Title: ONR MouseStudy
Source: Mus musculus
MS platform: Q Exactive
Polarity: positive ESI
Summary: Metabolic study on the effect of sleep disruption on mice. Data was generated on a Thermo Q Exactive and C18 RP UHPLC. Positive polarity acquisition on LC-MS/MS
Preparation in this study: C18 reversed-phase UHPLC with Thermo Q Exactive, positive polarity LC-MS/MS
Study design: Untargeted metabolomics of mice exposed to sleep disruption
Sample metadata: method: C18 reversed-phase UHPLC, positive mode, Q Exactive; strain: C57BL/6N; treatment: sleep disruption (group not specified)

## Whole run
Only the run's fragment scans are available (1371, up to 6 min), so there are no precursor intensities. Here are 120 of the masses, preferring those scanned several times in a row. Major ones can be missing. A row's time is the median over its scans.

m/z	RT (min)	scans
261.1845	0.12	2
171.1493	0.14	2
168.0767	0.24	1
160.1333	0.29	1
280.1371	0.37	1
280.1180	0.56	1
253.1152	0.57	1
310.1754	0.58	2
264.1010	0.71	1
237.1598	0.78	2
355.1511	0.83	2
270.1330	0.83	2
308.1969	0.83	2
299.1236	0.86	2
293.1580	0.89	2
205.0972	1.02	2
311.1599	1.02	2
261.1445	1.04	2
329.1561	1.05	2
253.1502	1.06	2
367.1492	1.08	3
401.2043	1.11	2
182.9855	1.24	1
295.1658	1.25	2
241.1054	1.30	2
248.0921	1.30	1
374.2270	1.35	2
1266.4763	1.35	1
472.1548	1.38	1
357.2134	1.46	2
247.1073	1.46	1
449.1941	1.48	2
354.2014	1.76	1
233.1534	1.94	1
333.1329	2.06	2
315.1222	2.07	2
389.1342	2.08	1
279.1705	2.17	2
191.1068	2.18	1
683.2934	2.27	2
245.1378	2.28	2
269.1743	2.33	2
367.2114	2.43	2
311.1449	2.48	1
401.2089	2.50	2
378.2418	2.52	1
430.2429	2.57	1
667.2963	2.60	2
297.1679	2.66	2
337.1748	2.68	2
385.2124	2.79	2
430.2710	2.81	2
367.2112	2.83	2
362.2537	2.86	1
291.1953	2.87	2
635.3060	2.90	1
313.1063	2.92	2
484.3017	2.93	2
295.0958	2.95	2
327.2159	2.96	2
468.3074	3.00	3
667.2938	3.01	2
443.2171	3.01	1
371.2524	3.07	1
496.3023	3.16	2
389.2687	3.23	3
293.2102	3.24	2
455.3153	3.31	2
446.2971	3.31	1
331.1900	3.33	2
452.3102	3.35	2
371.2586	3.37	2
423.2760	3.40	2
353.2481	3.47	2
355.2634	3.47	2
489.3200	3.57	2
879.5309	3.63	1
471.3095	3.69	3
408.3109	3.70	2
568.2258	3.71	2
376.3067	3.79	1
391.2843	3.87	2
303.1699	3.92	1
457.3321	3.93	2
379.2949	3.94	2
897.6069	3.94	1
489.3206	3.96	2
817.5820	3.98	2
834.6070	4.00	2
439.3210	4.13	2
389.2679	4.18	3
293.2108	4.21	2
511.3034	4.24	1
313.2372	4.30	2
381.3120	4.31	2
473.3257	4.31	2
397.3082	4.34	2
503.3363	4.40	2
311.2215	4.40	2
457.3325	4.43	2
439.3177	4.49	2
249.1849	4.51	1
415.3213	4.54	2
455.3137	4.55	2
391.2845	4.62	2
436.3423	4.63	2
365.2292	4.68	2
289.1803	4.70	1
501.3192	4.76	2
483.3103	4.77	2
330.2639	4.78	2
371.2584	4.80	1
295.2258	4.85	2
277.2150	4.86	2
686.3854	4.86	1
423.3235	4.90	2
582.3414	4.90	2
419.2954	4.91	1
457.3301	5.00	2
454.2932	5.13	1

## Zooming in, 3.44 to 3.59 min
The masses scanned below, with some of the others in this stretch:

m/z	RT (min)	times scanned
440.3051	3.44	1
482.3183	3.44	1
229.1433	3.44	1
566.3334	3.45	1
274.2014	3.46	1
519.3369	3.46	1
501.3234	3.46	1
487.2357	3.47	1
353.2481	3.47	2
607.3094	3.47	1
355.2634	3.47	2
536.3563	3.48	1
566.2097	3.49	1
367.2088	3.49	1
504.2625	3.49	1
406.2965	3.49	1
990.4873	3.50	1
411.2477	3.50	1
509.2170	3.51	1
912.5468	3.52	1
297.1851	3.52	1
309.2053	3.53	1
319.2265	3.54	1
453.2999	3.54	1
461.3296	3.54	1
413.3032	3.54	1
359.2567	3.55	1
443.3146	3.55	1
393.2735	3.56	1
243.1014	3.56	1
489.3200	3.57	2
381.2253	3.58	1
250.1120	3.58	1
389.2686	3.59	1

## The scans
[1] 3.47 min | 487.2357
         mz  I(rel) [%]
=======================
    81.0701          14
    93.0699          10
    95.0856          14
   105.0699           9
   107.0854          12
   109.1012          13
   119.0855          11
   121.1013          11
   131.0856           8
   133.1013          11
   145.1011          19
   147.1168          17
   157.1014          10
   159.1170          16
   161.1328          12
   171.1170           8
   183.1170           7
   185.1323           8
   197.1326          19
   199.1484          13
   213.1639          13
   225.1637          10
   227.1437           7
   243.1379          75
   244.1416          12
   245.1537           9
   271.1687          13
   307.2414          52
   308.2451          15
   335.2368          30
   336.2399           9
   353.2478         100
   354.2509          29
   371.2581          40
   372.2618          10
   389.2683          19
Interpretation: Ion C24H39O8S+, likely [M+H]+ of C24H38O8S; structure open. (p = 0.93).
Peak assignments:
  81.0701: C6H9+
  93.0699: C7H9+
  95.0856: C7H11+
  105.0699: C8H9+
  107.0854: C8H11+
  109.1012: C8H13+
  119.0855: C9H11+
  131.0856: C10H11+
  145.1011: C11H13+
  147.1168: C11H15+
  157.1014: C12H13+
  159.1170: C12H15+
  161.1328: C12H17+
  171.1170: C13H15+
  183.1170: C14H15+
  185.1323: C14H17+
  197.1326: C15H17+
  199.1484: C15H19+
  213.1639: C16H21+
  225.1637: C17H21+
  227.1437: C16H19O+
  243.1379: C16H19O2+
  245.1537: C16H21O2+
  271.1687: C18H23O2+
  307.2414: C23H31+
  389.2683: C24H37O4+ loss of H2O4S

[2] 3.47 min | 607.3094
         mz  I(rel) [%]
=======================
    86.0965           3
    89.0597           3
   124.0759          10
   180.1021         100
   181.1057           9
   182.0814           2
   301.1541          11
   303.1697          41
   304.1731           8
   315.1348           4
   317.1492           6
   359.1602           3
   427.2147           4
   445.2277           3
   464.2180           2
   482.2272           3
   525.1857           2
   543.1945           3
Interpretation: Ion formula probably C33H43N4O7+. (p = 0.82).
Peak assignments:
  124.0759: C7H10NO+
  180.1021: C10H14NO2+
  301.1541: C17H21N2O3+
  303.1697: C17H23N2O3+
  317.1492: C17H21N2O4+

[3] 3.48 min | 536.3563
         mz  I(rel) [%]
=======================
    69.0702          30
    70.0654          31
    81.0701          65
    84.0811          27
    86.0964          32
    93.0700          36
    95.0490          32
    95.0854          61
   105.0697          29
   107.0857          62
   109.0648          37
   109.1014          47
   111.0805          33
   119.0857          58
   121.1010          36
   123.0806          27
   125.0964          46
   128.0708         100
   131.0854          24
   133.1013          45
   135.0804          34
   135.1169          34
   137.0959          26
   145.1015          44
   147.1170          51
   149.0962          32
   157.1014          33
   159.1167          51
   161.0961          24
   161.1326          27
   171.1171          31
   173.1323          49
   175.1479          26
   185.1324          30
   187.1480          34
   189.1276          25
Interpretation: Composition C30H50NO7+; not identified further. This scan alone may not settle the call. (p = 0.95).
Peak assignments:
  69.0702: C5H9+
  81.0701: C6H9+
  93.0700: C7H9+
  95.0490: C6H7O+
  95.0854: C7H11+
  105.0697: C8H9+
  107.0857: C8H11+
  109.0648: C7H9O+
  109.1014: C8H13+
  111.0805: C7H11O+
  119.0857: C9H11+
  123.0806: C8H11O+
  125.0964: C8H13O+
  131.0854: C10H11+
  135.0804: C9H11O+
  135.1169: C10H15+
  137.0959: C9H13O+
  145.1015: C11H13+
  147.1170: C11H15+
  149.0962: C10H13O+
  157.1014: C12H13+
  159.1167: C12H15+
  161.0961: C11H13O+
  161.1326: C12H17+
  171.1171: C13H15+
  173.1323: C13H17+
  175.1479: C13H19+
  185.1324: C14H17+
  187.1480: C14H19+
  189.1276: C13H17O+

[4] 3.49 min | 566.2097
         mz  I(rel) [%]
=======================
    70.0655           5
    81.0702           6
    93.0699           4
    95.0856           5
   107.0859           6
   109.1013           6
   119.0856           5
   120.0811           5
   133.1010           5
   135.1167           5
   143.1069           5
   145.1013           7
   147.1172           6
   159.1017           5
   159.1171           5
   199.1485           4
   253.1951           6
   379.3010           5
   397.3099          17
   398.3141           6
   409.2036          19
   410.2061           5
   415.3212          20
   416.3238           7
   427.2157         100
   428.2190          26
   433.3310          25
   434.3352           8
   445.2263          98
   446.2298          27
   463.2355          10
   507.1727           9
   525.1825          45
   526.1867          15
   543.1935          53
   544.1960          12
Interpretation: Ion formula probably C31H33O10+. The selected precursor is its M+1 isotope peak.

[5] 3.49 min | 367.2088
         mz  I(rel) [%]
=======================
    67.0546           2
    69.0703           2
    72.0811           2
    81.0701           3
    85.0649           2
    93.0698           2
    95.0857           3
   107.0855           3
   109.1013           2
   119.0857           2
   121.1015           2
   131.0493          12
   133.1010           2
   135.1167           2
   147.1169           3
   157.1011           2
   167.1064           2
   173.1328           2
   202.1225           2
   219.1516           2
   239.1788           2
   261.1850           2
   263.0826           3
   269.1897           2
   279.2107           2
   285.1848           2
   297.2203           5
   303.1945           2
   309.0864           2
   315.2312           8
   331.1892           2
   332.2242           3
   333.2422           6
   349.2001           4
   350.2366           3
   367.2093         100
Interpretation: Ion formula probably C18H32NaO6+. (p = 0.68).
Peak assignments:
  67.0546: C5H7+
  69.0703: C5H9+
  81.0701: C6H9+
  85.0649: C5H9O+
  93.0698: C7H9+
  95.0857: C7H11+
  107.0855: C8H11+
  109.1013: C8H13+
  119.0857: C9H11+
  131.0493: C9H7O+
  135.1167: C10H15+
  147.1169: C11H15+
  157.1011: C12H13+
  167.1064: C10H15O2+
  173.1328: C13H17+
  261.1850: C17H25O2+
  303.1945: C17H28NaO3+ loss of CH2O2 + H2O
  349.2001: C18H30NaO5+ loss of H2O
  367.2093: C18H32NaO6+ precursor

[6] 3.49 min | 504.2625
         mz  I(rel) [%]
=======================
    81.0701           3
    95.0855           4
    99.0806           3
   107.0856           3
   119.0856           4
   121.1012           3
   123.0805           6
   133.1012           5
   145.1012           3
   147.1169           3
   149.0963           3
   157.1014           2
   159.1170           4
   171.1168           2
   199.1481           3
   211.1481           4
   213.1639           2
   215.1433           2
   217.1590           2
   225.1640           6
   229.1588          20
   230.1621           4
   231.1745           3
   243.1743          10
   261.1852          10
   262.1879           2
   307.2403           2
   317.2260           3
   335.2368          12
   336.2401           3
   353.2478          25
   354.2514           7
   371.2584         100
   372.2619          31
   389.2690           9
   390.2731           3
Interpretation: Appears at about the same time as scan 1, and together they fit one molecule, C24H38O8S, as [M+H]+ there and [M+NH4]+ here. That would make the ion C24H42NO8S+.

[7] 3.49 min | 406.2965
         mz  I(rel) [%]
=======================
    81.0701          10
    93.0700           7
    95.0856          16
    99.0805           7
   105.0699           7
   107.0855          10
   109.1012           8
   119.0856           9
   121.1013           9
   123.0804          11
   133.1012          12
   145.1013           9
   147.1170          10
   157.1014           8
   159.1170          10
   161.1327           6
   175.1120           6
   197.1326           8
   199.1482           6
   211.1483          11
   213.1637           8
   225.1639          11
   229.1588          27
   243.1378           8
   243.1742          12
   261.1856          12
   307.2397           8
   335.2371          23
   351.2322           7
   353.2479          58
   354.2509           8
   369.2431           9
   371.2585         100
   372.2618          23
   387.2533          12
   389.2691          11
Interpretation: Ion C24H40NO4+, likely [M+NH4]+ of C24H36O4; structure open. (p = 0.81). Class: Steroids and steroid derivatives. This scan alone may not settle the call.
Peak assignments:
  81.0701: C6H9+
  93.0700: C7H9+
  95.0856: C7H11+
  99.0805: C6H11O+
  105.0699: C8H9+
  107.0855: C8H11+
  109.1012: C8H13+
  119.0856: C9H11+
  123.0804: C8H11O+
  145.1013: C11H13+
  147.1170: C11H15+
  157.1014: C12H13+
  159.1170: C12H15+
  161.1327: C12H17+
  175.1120: C12H15O+
  197.1326: C15H17+
  199.1482: C15H19+
  211.1483: C16H19+
  213.1637: C16H21+ loss of C8H19NO4
  229.1588: C16H21O+ loss of C8H19NO3
  243.1742: C17H23O+ loss of C7H17NO3
  261.1856: C17H25O2+ loss of C7H15NO2
  335.2371: C24H31O+
  353.2479: C24H33O2+ loss of 2 H2O + NH3
  371.2585: C24H35O3+ loss of H2O + NH3
  389.2691: C24H37O4+ loss of NH3
Chance of each structure for C24H36O4 [M+NH4]+:
  3,12-Diketocholanic acid, CC(CCC(=O)O)C1CCC2C3CCC4CC(=O)CCC4(C)C3CC(=O)C12C 36%
  3,6-Diketocholanic acid, CC(CCC(=O)O)C1CCC2C3CC(=O)C4CC(=O)CCC4(C)C3CCC12C 4%
  something else 60%

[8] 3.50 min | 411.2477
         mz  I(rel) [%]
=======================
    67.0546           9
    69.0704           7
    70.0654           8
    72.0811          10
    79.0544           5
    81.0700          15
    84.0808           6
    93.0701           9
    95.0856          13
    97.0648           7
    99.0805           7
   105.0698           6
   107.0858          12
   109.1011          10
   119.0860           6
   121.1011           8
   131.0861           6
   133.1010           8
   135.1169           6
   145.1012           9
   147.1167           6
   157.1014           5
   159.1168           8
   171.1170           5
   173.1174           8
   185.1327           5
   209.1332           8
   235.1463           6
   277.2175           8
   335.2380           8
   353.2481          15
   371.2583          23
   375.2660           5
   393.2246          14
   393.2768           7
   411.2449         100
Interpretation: Low-mass fragments fit 171.1170 C13H15+, 159.1168 C12H15+, 157.1014 C12H13+, 147.1167 C11H15+, 145.1012 C11H13+, 135.1169 C10H15+, 131.0861 C10H11+, 119.0860 C9H11+, 109.1011 C8H13+, 107.0858 C8H11+, 105.0698 C8H9+, 95.0856 C7H11+, 93.0701 C7H9+, 84.0808 C5H10N+, 81.0700 C6H9+, 79.0544 C6H7+, 72.0811 C4H10N+, 70.0654 C4H8N+, 69.0704 C5H9+, 67.0546 C5H7+. Commonly read as 84.0808 (lysine or pipecolate immonium), 70.0654 (proline immonium), though other structures fit. No confident formula. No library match.

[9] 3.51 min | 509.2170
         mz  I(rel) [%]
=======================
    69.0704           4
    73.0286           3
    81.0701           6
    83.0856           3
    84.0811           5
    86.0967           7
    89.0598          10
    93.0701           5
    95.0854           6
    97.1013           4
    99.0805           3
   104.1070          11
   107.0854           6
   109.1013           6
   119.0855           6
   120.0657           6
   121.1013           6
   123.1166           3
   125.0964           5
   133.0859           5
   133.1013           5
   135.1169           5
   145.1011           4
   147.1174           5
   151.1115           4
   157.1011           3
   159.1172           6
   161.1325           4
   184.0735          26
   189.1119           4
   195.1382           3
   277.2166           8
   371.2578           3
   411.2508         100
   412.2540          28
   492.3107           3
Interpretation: Comes out with scan 1, and together they fit one molecule, C24H38O8S, as [M+H]+ there and [M+Na]+ here. So this ion is probably C24H38NaO8S+.
Peak assignments:
  81.0701: C6H9+
  89.0598: C4H9O2+
  93.0701: C7H9+
  95.0854: C7H11+
  97.1013: C7H13+
  107.0854: C8H11+
  109.1013: C8H13+
  119.0855: C9H11+
  125.0964: C8H13O+
  135.1169: C10H15+
  147.1174: C11H15+
  151.1115: C10H15O+
  159.1172: C12H15+
  161.1325: C12H17+
  189.1119: C9H17O4+
  277.2166: C18H29O2+
  411.2508: C24H36NaO4+ loss of H2O4S
Chance of each structure for C24H38O8S [M+Na]+:
  CC(CCC(=O)O)C1CCC2C3C(O)CC4CC(OS(=O)(=O)O)CCC4(C)C3CC(=O)C12C (in silico) 12%
  CC(CCC(=O)O)C1CCC2C3C(OS(=O)(=O)O)CC4CC(=O)CCC4(C)C3CC(O)C12C 11%
  CC(CCC(=O)O)C1CCC2C3C(=O)CC4CC(O)CCC4(C)C3CC(OS(=O)(=O)O)C12C (in silico) 3%
  something else 74%

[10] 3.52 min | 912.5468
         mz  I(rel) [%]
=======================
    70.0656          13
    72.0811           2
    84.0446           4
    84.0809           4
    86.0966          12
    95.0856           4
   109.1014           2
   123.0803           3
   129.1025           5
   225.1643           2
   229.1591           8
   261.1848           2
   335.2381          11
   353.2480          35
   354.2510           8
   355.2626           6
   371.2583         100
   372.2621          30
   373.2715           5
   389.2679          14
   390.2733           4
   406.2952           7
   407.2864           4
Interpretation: Low-mass fragments fit 86.0966 C5H12N+, 70.0656 C4H8N+. No confident formula. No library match.

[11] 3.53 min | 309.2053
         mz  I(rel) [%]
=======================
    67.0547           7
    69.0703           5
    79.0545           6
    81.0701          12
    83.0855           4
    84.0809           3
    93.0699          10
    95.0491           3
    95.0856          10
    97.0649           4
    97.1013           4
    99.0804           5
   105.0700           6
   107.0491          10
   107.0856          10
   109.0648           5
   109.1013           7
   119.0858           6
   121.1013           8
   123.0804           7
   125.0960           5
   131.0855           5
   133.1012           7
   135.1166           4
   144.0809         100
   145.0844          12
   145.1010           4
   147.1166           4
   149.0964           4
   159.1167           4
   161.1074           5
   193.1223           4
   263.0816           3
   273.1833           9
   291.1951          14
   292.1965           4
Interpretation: Composition C18H29O4+; not identified further. Some main peaks are unassigned, so the spectrum may be mixed.

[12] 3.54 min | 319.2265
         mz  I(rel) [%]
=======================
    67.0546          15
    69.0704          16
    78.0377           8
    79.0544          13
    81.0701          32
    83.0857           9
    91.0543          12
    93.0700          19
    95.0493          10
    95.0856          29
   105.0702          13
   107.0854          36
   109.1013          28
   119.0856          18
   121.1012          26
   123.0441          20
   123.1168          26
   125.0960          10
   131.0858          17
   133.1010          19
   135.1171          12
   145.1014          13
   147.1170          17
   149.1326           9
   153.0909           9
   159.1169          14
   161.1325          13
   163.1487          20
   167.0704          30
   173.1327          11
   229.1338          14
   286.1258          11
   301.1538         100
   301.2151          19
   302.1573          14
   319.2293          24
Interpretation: Composition C20H31O3+; not identified further. (p = 1.00).
Peak assignments:
  67.0546: C5H7+
  69.0704: C5H9+
  79.0544: C6H7+
  81.0701: C6H9+
  83.0857: C6H11+
  91.0543: C7H7+
  93.0700: C7H9+
  95.0493: C6H7O+
  95.0856: C7H11+
  105.0702: C8H9+
  107.0854: C8H11+
  109.1013: C8H13+
  119.0856: C9H11+
  123.0441: C7H7O2+ loss of C13H24O
  123.1168: C9H15+ loss of C11H16O3
  125.0960: C8H13O+ loss of C12H18O2
  131.0858: C10H11+ loss of C10H20O3
  135.1171: C10H15+ loss of C10H16O3
  145.1014: C11H13+ loss of C9H18O3
  147.1170: C11H15+ loss of C9H16O3
  149.1326: C11H17+ loss of C9H14O3
  153.0909: C9H13O2+ loss of C11H18O
  159.1169: C12H15+ loss of C8H16O3
  161.1325: C12H17+ loss of C8H14O3
  163.1487: C12H19+ loss of C8H12O3
  167.0704: C9H11O3+ loss of C11H20
  173.1327: C13H17+ loss of C7H14O3
  301.2151: C20H29O2+ loss of H2O
  319.2293: C20H31O3+ precursor

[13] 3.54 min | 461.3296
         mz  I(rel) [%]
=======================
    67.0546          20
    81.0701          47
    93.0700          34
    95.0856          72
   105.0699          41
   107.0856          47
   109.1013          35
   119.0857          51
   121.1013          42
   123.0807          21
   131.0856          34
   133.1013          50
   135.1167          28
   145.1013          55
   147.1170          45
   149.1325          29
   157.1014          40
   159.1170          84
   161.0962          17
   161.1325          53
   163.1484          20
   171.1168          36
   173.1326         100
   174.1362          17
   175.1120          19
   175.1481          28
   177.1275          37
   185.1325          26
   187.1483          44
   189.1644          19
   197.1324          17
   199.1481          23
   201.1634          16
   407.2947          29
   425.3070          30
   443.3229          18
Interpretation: Formula candidates: C25H49O5S+ 0.64. If right, neutral C25H48O5S, [M+H]+. If C25H49O5S+: fragment formulas: 425.3070 C25H45O3S+, 201.1634 C15H21+, 199.1481 C15H19+, 197.1324 C15H17+, 189.1644 C14H21+, 187.1483 C14H19+, 185.1325 C14H17+, 177.1275 C12H17O+, 175.1481 C13H19+, 175.1120 C12H15O+, 173.1326 C13H17+, 171.1168 C13H15+, 163.1484 C12H19+, 161.1325 C12H17+, 161.0962 C11H13O+, 159.1170 C12H15+, 157.1014 C12H13+, 149.1325 C11H17+, 147.1170 C11H15+, 145.1013 C11H13+, 135.1167 C10H15+, 131.0856 C10H11+, 123.0807 C8H11O+, 119.0857 C9H11+, 109.1013 C8H13+, 107.0856 C8H11+, 105.0699 C8H9+, 95.0856 C7H11+, 93.0700 C7H9+, 81.0701 C6H9+, 67.0546 C5H7+. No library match.

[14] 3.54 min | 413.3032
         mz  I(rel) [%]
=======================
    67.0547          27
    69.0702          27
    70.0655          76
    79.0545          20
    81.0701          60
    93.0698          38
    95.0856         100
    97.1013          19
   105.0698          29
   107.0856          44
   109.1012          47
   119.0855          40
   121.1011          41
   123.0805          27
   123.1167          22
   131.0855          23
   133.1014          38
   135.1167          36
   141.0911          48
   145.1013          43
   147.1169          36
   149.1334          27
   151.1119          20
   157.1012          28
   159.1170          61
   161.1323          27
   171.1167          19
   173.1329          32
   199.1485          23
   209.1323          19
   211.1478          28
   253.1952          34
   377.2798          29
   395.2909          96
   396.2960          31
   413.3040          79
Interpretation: Low-mass fragments fit 173.1329 C13H17+, 171.1167 C13H15+, 161.1323 C12H17+, 159.1170 C12H15+, 157.1012 C12H13+, 151.1119 C10H15O+, 149.1334 C11H17+, 147.1169 C11H15+, 145.1013 C11H13+, 135.1167 C10H15+, 131.0855 C10H11+, 123.1167 C9H15+, 119.0855 C9H11+, 109.1012 C8H13+, 107.0856 C8H11+, 105.0698 C8H9+, 97.1013 C7H13+, 95.0856 C7H11+, 93.0698 C7H9+, 81.0701 C6H9+, 79.0545 C6H7+, 70.0655 C4H8N+, 69.0702 C5H9+, 67.0547 C5H7+. Commonly read as 70.0655 (proline immonium), though other structures fit. No confident formula. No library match.

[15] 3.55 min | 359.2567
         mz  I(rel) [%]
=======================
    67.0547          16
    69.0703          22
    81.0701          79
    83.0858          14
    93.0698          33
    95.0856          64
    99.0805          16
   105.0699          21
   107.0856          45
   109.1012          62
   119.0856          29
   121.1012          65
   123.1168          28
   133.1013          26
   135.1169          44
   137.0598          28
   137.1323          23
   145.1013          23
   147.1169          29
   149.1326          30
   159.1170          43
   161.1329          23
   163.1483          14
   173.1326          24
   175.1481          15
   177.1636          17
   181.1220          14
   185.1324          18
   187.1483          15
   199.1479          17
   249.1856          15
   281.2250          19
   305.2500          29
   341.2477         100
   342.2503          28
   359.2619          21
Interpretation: Composition C23H35O3+; not identified further. (p = 1.00).
Peak assignments:
  67.0547: C5H7+
  69.0703: C5H9+
  81.0701: C6H9+
  83.0858: C6H11+
  93.0698: C7H9+
  95.0856: C7H11+
  99.0805: C6H11O+
  105.0699: C8H9+
  107.0856: C8H11+
  109.1012: C8H13+
  119.0856: C9H11+
  123.1168: C9H15+
  135.1169: C10H15+
  137.0598: C8H9O2+
  137.1323: C10H17+
  145.1013: C11H13+
  147.1169: C11H15+
  149.1326: C11H17+
  159.1170: C12H15+
  161.1329: C12H17+ loss of C11H18O3
  163.1483: C12H19+ loss of C11H16O3
  173.1326: C13H17+ loss of C10H18O3
  175.1481: C13H19+ loss of C10H16O3
  177.1636: C13H21+ loss of C10H14O3
  181.1220: C11H17O2+ loss of C12H18O
  185.1324: C14H17+ loss of C9H18O3
  187.1483: C14H19+ loss of C9H16O3
  199.1479: C15H19+ loss of C8H16O3
  249.1856: C16H25O2+ loss of C7H10O
  281.2250: C21H29+ loss of C2H6O3
  341.2477: C23H33O2+ loss of H2O
  359.2619: C23H35O3+ precursor

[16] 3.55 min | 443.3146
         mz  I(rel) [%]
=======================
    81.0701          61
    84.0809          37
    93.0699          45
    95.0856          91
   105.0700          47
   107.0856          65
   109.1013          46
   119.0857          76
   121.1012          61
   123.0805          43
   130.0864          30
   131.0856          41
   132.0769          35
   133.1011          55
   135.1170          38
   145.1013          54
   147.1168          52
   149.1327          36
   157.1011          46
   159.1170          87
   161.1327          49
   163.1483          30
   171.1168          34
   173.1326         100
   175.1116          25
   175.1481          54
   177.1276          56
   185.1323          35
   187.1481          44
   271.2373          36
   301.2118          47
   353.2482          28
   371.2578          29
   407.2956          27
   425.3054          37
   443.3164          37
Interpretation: Mass differences fit H2O to 425.3054, 2 H2O to 407.2956. Low-mass fragments fit 173.1326 C13H17+, 171.1168 C13H15+, 163.1483 C12H19+, 161.1327 C12H17+, 159.1170 C12H15+, 157.1011 C12H13+, 149.1327 C11H17+, 147.1168 C11H15+, 145.1013 C11H13+, 135.1170 C10H15+, 131.0856 C10H11+, 130.0864 C6H12NO2+, 119.0857 C9H11+, 109.1013 C8H13+, 107.0856 C8H11+, 105.0700 C8H9+, 95.0856 C7H11+, 93.0699 C7H9+, 84.0809 C5H10N+, 81.0701 C6H9+. Commonly read as 84.0809 (lysine or pipecolate immonium), though other structures fit. No confident formula. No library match.

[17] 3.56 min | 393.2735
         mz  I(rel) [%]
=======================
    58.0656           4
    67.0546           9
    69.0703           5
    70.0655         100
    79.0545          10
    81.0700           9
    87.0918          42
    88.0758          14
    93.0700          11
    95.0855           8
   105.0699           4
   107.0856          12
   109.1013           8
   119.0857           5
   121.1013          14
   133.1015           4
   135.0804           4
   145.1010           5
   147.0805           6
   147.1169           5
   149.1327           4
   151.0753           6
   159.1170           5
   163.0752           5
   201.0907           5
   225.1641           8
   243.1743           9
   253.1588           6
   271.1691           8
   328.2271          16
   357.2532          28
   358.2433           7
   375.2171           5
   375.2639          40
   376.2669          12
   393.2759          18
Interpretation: Ion C22H37N2O4+, likely [M+H]+ of C22H36N2O4; structure open. (p = 0.84).
Peak assignments:
  58.0656: C3H8N+
  67.0546: C5H7+
  69.0703: C5H9+
  70.0655: C4H8N+
  79.0545: C6H7+
  81.0700: C6H9+
  87.0918: C4H11N2+
  88.0758: C4H10NO+
  93.0700: C7H9+
  95.0855: C7H11+
  105.0699: C8H9+
  107.0856: C8H11+
  109.1013: C8H13+
  119.0857: C9H11+
  135.0804: C9H11O+
  145.1010: C11H13+
  147.0805: C10H11O+
  147.1169: C11H15+
  149.1327: C11H17+
  151.0753: C9H11O2+
  159.1170: C12H15+
  163.0752: C10H11O2+
  201.0907: C13H13O2+
  243.1743: C17H23O+ loss of C5H14N2O3
  328.2271: C21H30NO2+
  357.2532: C22H33N2O2+ loss of 2 H2O
  375.2639: C22H35N2O3+ loss of H2O
  393.2759: C22H37N2O4+ precursor

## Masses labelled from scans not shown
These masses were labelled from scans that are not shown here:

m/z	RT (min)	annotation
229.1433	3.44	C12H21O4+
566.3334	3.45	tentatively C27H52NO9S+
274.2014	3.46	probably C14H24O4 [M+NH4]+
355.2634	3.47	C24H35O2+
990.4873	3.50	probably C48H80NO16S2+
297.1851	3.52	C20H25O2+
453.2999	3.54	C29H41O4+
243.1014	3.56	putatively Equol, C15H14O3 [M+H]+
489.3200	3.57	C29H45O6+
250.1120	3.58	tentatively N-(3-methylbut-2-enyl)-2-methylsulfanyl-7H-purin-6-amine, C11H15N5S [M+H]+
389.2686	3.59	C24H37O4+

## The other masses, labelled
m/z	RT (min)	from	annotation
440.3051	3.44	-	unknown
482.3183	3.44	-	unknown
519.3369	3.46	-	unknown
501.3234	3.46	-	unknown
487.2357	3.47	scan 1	probably C24H38O8S [M+H]+
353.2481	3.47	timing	probably [M+H-2H2O]+ of the molecule that gives 406.2965 (C24H36O4)
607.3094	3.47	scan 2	tentatively C33H43N4O7+
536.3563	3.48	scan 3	probably C30H50NO7+
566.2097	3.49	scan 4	perhaps an isotope peak of C31H33O10+
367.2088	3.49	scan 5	tentatively C18H32NaO6+
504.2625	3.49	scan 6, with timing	probably [M+NH4]+ of the molecule that gives 487.2357 (C24H38O8S)
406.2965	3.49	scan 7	probably C24H36O4 [M+NH4]+
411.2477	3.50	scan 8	unknown
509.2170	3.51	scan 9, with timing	probably [M+Na]+ of the molecule that gives 487.2357 (C24H38O8S)
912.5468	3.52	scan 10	unknown
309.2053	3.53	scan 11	probably C18H29O4+ (the spectrum may be mixed)
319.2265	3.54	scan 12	C20H31O3+
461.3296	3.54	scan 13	unknown
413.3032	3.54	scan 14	unknown
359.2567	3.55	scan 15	C23H35O3+
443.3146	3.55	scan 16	unknown
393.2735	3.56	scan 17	probably C22H36N2O4 [M+H]+
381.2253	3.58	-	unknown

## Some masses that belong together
- At 3.47 min, 3 masses probably come from one molecule, C24H38O8S: 487.2357 [M+H]+, 509.2170 [M+Na]+ and 504.2625 [M+NH4]+.
- At 3.49 min, 2 masses probably come from one molecule, C24H36O4: 406.2965 [M+NH4]+ and 353.2481 [M+H-2H2O]+.